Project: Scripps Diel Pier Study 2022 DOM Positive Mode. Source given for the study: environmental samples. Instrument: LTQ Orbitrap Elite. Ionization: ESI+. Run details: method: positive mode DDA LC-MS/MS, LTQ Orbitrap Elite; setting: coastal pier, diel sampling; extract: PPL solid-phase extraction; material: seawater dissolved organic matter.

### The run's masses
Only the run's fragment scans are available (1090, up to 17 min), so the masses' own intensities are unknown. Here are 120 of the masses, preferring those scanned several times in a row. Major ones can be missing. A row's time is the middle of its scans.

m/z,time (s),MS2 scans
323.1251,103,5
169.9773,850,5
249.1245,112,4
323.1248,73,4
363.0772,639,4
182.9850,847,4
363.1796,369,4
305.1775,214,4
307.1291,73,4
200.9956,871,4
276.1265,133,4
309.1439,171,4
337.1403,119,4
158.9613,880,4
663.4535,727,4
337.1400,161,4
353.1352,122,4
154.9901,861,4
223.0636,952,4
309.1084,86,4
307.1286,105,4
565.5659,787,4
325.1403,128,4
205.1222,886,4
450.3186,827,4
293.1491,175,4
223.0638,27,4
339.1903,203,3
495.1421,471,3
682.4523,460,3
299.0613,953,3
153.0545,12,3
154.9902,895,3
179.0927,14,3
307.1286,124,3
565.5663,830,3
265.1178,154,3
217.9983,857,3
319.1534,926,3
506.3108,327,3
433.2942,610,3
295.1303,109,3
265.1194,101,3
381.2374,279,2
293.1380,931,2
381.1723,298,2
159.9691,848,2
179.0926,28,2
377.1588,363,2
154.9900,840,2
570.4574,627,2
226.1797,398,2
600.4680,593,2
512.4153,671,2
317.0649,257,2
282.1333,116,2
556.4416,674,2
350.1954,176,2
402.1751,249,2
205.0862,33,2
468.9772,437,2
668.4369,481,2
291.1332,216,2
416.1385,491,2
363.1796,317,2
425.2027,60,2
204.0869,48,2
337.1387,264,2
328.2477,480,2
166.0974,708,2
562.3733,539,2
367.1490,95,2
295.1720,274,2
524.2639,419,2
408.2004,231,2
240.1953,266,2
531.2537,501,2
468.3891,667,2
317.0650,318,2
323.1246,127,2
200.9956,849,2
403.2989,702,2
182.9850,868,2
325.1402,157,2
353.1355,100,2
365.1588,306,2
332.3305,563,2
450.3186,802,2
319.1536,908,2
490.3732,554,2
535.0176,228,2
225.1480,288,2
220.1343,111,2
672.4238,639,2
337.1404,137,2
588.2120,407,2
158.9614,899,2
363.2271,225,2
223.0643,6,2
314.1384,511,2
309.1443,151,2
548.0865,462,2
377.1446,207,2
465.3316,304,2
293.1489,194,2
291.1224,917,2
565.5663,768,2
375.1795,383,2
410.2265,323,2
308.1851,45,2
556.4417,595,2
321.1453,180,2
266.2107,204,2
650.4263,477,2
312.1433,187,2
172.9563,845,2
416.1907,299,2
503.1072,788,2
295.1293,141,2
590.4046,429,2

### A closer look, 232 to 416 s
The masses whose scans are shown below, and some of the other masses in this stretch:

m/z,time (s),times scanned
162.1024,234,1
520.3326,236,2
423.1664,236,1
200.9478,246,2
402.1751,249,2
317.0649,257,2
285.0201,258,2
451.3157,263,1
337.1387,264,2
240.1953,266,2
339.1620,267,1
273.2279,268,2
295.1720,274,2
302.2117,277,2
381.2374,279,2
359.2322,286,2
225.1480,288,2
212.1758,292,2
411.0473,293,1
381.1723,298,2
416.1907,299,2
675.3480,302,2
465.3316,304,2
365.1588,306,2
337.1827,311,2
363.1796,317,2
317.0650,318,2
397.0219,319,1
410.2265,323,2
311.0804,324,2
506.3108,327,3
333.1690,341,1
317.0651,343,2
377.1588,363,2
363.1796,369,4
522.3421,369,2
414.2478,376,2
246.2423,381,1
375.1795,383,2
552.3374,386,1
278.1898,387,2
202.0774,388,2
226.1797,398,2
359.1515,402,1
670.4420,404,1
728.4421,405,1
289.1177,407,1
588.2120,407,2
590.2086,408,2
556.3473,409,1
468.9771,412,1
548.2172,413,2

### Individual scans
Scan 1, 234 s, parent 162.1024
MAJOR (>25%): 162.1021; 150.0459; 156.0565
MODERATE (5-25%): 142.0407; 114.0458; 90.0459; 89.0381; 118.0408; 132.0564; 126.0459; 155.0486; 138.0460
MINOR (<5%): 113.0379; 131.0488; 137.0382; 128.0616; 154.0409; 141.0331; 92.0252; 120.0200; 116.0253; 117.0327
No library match. No confident formula. Small ions: 89.0381 C7H5+.

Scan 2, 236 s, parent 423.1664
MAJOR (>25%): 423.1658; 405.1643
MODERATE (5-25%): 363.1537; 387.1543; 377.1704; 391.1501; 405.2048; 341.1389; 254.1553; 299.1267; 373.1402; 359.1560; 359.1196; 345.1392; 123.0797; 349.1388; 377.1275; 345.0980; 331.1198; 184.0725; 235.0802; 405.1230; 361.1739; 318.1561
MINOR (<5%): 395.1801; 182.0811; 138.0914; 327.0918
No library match. No confident formula. Small ions: 123.0797 C8H11O+.

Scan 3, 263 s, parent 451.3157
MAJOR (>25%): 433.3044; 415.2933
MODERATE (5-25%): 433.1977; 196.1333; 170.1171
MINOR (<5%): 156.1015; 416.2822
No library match. Tentative formulas, best first: C25H43N2O5+ 0.97. Top candidate: [M+H]+ of C25H42N2O5. Assuming C25H43N2O5+: peaks explained: 433.3044 C25H41N2O4+, 415.2933 C25H39N2O3+, 170.1171 C9H16NO2+, 156.1015 C8H14NO2+. Precursor loses H2O to 433.3044, 2 H2O to 415.2933.

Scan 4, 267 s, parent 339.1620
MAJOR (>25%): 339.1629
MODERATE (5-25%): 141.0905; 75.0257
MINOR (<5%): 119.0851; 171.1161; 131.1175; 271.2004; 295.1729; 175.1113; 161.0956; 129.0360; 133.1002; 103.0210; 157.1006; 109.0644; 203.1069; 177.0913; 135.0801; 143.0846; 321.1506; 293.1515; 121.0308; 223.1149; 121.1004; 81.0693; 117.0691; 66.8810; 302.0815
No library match. Tentative formulas, best first: C18H27O4S+ 0.87. Top candidate: [M+H]+ of C18H26O4S. Assuming C18H27O4S+: peaks explained: 321.1506 C18H25O3S+, 223.1149 C13H19OS+, 175.1113 C12H15O+, 171.1161 C13H15+, 161.0956 C11H13O+, 157.1006 C12H13+, 143.0846 C11H11+, 141.0905 C8H13O2+, 135.0801 C9H11O+, 133.1002 C10H13+, 129.0360 C6H9OS+, 121.1004 C9H13+, 121.0308 C4H9O2S+, 119.0851 C9H11+, 117.0691 C9H9+, 109.0644 C7H9O+, 103.0210 C4H7OS+, 81.0693 C6H9+, 75.0257 C3H7S+. Precursor loses H2O to 321.1506.

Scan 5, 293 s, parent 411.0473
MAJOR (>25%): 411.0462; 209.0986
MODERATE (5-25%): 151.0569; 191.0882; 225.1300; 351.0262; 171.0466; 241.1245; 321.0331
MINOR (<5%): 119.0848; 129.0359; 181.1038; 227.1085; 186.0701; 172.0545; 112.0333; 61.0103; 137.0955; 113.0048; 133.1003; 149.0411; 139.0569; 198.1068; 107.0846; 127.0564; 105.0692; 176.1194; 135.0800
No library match. Tentative formulas, best first: C16H20BrN4O2S+ 0.11. Precursor loses C2H4O2 to 351.0262. Small ions: 137.0955 C9H13O+, 133.1003 C10H13+, 119.0848 C9H11+.

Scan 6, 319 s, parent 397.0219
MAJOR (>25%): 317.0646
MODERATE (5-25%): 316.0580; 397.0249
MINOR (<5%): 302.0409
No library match. Tentative formulas, best first: C16H13O10S+ 0.20. Precursor loses SO3 to 317.0646.

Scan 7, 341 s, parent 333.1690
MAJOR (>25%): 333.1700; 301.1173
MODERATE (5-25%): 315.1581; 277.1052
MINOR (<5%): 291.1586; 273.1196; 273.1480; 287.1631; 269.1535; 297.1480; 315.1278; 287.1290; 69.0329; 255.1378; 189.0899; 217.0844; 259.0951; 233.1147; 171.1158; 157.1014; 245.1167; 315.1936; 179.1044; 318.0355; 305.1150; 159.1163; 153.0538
Ion C19H25O5+, likely [M+H]+ of C19H24O5; structure open. (p = 0.80).
Peak formulas, by exact mass: m/z 333.1700 C19H25O5+ precursor | m/z 315.1581 C19H23O4+ (H2O lost) | m/z 297.1480 C19H21O3+ (2 H2O lost) | m/z 291.1586 C17H23O4+ (C2H2O lost) | m/z 287.1631 C18H23O3+ (CH2O2 lost) | m/z 277.1052 C15H17O5+ (C4H8 lost) | m/z 273.1480 C17H21O3+ (C2H4O2 lost) | m/z 259.0951 C15H15O4+ (C4H10O lost) | m/z 245.1167 C15H17O3+ (C4H8O2 lost) | m/z 217.0844 C13H13O3+ | m/z 189.0899 C12H13O2+ | m/z 171.1158 C13H15+ | m/z 159.1163 C12H15+ | m/z 153.0538 C8H9O3+ | m/z 69.0329 C4H5O+

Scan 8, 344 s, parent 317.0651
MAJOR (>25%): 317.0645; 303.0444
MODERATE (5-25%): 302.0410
The ion is C16H13O7+.

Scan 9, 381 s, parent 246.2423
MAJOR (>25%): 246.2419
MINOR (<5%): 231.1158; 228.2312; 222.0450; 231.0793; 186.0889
Ion C14H32NO2+, likely [M+H]+ of C14H31NO2; structure open.

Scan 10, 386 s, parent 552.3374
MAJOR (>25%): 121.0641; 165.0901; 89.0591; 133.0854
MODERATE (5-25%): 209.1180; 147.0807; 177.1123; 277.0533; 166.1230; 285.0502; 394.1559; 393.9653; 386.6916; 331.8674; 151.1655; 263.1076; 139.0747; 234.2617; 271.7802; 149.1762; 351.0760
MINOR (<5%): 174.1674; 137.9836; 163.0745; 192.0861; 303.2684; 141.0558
[M+NH4]+ of C26H46O11, probably OCCOCCOCCOCCOCCOCCOCCOCCOCCOCCOc1ccccc1. (p = 0.71). Likely class: Phenol ethers.
Peak formulas, by exact mass: m/z 277.0533 C10H13O9+ | m/z 209.1180 C15H15N+• | m/z 192.0861 C7H14NO5+ | m/z 165.0901 C10H13O2+ | m/z 163.0745 C10H11O2+ | m/z 147.0807 C10H11O+ | m/z 139.0747 C8H11O2+ | m/z 133.0854 C6H13O3+ | m/z 121.0641 C8H9O+ | m/z 89.0591 C4H9O2+
Structure candidates for C26H46O11 [M+NH4]+, most likely first: OCCOCCOCCOCCOCCOCCOCCOCCOCCOCCOc1ccccc1, p=0.71 | other, p=0.29

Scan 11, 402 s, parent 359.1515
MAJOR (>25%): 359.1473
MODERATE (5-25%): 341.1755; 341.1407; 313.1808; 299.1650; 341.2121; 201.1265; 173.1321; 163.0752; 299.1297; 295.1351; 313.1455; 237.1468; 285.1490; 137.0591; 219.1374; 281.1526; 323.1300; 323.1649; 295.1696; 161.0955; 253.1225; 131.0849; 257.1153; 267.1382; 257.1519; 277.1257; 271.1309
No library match. No confident formula. Precursor loses H2O to 341.1407, CH2O2 to 313.1455, C2H4O2 to 299.1297, CH2O2 + H2O to 295.1351. Small ions: 173.1321 C13H17+, 137.0591 C8H9O2+, 131.0849 C10H11+.

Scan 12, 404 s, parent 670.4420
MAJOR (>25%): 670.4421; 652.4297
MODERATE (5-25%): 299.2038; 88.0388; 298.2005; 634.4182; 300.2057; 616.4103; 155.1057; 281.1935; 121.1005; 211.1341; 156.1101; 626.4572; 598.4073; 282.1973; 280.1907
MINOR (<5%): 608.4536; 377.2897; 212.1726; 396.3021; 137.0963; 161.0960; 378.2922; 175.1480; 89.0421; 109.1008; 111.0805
Tentative composition C36H62NO10+. The selected precursor is its M+2 isotope peak.

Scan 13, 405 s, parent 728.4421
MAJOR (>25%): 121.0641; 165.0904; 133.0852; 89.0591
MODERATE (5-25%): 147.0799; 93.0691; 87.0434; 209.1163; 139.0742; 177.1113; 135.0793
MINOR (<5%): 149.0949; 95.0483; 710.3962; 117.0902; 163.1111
Tentatively OCCOCCOCCOCCOCCOCCOCCOCCOCCOCCOCCOCCOCCOCCOc1ccccc1 (C34H62O15, [M+NH4]+). (p = 0.62). Likely class: Phenol ethers.
Peak formulas, by exact mass: m/z 209.1163 C12H17O3+ | m/z 177.1113 C8H17O4+ | m/z 165.0904 C10H13O2+ | m/z 163.1111 C11H15O+ | m/z 149.0949 C10H13O+ | m/z 147.0799 C10H11O+ | m/z 139.0742 C8H11O2+ | m/z 135.0793 C9H11O+ | m/z 133.0852 C6H13O3+ | m/z 121.0641 C8H9O+ | m/z 117.0902 C6H13O2+ | m/z 95.0483 C6H7O+ | m/z 93.0691 C7H9+ | m/z 89.0591 C4H9O2+ | m/z 87.0434 C4H7O2+
Structure candidates for C34H62O15 [M+NH4]+, most likely first: OCCOCCOCCOCCOCCOCCOCCOCCOCCOCCOCCOCCOCCOCCOc1ccccc1, p=0.62 | other, p=0.38

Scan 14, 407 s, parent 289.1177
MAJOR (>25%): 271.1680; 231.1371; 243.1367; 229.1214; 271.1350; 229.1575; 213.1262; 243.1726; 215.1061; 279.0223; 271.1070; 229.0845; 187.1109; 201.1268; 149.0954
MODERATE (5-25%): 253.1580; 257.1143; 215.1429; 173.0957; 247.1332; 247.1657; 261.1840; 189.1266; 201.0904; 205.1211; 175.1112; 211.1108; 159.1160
Tentative composition C15H17N2O4+. This spectrum alone may not be enough to confirm it.

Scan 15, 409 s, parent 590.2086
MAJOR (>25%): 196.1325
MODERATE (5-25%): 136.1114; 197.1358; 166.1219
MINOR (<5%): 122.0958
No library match. No confident formula. Small ions: 166.1219 C10H16NO+, 136.1114 C9H14N+.

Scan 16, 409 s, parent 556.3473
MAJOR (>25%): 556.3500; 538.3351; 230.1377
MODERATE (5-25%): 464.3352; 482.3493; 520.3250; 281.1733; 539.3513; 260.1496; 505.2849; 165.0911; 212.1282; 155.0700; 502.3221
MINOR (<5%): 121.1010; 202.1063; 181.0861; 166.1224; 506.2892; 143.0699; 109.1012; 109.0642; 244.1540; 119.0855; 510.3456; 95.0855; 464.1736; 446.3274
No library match. No confident formula. Precursor loses H2O to 538.3351, 2 H2O to 520.3250. Small ions: 155.0700 C8H11O3+, 143.0699 C7H11O3+, 121.1010 C9H13+, 109.0642 C7H9O+.

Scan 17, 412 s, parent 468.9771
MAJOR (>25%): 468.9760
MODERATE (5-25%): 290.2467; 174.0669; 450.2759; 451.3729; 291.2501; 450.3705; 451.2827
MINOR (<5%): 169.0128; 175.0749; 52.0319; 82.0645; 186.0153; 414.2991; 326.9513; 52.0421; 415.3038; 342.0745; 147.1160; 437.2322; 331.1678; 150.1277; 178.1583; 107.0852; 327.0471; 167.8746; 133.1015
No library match. No confident formula. Small ions: 147.1160 C11H15+, 82.0645 C5H8N+.

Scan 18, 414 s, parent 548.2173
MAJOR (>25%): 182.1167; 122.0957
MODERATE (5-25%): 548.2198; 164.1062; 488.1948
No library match. Tentative formulas, best first: C20H38NO16+ 0.78; C33H30N3O5+ 0.19. Assuming C20H38NO16+: assigned ions: 488.1948 C18H34NO14+, 182.1167 C10H16NO2+, 164.1062 C10H14NO+.

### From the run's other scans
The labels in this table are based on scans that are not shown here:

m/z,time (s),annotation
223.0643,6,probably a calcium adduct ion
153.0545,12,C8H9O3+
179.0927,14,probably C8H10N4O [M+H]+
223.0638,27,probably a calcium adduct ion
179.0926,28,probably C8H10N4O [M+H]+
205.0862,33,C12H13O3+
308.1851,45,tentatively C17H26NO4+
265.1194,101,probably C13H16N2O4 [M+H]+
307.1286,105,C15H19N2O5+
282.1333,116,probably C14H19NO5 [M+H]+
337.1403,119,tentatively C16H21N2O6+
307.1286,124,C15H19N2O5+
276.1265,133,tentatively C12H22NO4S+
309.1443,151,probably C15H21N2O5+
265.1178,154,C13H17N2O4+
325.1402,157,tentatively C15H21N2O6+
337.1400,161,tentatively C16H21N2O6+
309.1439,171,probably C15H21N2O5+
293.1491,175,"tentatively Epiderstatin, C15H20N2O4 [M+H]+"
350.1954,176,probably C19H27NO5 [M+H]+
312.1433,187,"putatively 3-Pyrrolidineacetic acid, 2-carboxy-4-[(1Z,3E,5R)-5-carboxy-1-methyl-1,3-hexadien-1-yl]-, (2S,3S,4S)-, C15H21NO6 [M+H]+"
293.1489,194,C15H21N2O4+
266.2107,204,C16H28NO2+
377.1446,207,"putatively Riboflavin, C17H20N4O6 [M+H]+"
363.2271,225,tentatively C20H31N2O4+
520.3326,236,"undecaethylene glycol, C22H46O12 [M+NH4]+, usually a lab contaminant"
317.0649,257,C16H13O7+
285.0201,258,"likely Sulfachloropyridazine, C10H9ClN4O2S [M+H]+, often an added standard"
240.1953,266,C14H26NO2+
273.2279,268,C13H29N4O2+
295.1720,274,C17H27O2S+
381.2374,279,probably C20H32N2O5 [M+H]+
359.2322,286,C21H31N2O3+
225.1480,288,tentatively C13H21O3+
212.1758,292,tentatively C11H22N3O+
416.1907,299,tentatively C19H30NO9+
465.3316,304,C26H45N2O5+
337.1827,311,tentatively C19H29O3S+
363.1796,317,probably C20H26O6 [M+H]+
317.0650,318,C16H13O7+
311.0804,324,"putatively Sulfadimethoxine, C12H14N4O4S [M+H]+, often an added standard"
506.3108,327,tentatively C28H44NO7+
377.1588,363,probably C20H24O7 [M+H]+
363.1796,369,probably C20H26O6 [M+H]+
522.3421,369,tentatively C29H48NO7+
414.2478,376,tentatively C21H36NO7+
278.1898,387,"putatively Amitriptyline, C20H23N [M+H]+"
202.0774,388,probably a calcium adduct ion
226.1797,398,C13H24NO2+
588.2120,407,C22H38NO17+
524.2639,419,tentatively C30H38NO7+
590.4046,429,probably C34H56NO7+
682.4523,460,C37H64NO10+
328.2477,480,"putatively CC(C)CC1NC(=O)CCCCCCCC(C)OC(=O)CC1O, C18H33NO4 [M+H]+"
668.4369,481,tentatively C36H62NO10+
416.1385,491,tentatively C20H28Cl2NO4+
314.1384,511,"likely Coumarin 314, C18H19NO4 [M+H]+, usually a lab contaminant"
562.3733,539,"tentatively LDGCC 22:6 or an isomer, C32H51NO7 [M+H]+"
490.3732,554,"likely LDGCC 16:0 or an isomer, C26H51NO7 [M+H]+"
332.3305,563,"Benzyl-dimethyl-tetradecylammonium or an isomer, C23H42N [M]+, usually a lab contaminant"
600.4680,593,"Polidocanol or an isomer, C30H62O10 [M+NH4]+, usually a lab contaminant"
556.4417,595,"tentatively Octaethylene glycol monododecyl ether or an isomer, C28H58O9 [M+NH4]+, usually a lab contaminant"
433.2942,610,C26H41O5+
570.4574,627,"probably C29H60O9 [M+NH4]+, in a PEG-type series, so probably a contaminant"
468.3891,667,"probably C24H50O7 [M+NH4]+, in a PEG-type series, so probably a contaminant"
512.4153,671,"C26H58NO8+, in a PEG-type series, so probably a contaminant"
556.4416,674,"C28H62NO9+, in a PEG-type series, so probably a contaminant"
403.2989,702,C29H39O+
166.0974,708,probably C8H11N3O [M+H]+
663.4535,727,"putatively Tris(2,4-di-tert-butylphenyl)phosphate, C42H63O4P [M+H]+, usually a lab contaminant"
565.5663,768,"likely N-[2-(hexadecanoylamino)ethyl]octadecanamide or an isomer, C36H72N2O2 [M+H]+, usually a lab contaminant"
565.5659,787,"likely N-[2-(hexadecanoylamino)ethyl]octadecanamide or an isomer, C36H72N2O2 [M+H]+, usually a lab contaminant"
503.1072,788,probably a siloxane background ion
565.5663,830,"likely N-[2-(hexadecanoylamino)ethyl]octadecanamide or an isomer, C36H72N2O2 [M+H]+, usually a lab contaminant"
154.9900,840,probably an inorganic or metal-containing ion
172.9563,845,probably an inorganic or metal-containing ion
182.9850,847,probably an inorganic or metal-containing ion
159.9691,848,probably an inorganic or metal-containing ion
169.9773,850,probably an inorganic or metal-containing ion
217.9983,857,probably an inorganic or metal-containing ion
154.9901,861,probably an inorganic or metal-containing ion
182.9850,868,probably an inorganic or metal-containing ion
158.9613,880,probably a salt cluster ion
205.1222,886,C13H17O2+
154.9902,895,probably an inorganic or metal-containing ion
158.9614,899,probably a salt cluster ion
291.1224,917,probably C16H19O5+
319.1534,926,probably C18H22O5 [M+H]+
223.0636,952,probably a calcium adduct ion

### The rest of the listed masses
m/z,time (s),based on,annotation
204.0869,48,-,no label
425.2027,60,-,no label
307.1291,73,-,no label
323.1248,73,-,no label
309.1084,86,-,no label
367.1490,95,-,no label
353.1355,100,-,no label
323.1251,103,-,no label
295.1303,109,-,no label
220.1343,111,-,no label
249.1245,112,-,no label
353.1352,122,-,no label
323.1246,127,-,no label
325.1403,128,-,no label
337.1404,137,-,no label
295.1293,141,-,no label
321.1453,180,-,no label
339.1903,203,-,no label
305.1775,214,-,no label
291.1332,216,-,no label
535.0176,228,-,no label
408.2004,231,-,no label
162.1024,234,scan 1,no label
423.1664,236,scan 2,no label
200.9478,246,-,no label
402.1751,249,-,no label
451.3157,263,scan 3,no label
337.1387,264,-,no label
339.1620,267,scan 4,no label
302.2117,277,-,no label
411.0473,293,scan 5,no label
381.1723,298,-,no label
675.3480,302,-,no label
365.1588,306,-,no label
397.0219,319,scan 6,no label
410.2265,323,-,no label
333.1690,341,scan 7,probably C19H24O5 [M+H]+
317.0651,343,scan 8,probably C16H13O7+
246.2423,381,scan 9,probably C14H31NO2 [M+H]+
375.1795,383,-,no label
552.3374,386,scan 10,"likely OCCOCCOCCOCCOCCOCCOCCOCCOCCOCCOc1ccccc1, C26H46O11 [M+NH4]+, usually a lab contaminant"
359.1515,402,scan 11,no label
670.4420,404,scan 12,perhaps an isotope peak of C36H62NO10+
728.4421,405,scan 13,"tentatively OCCOCCOCCOCCOCCOCCOCCOCCOCCOCCOCCOCCOCCOCCOc1ccccc1, C34H62O15 [M+NH4]+, usually a lab contaminant"
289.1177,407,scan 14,tentatively C15H17N2O4+
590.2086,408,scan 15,no label
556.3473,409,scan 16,no label
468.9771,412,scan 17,no label
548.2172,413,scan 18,no label
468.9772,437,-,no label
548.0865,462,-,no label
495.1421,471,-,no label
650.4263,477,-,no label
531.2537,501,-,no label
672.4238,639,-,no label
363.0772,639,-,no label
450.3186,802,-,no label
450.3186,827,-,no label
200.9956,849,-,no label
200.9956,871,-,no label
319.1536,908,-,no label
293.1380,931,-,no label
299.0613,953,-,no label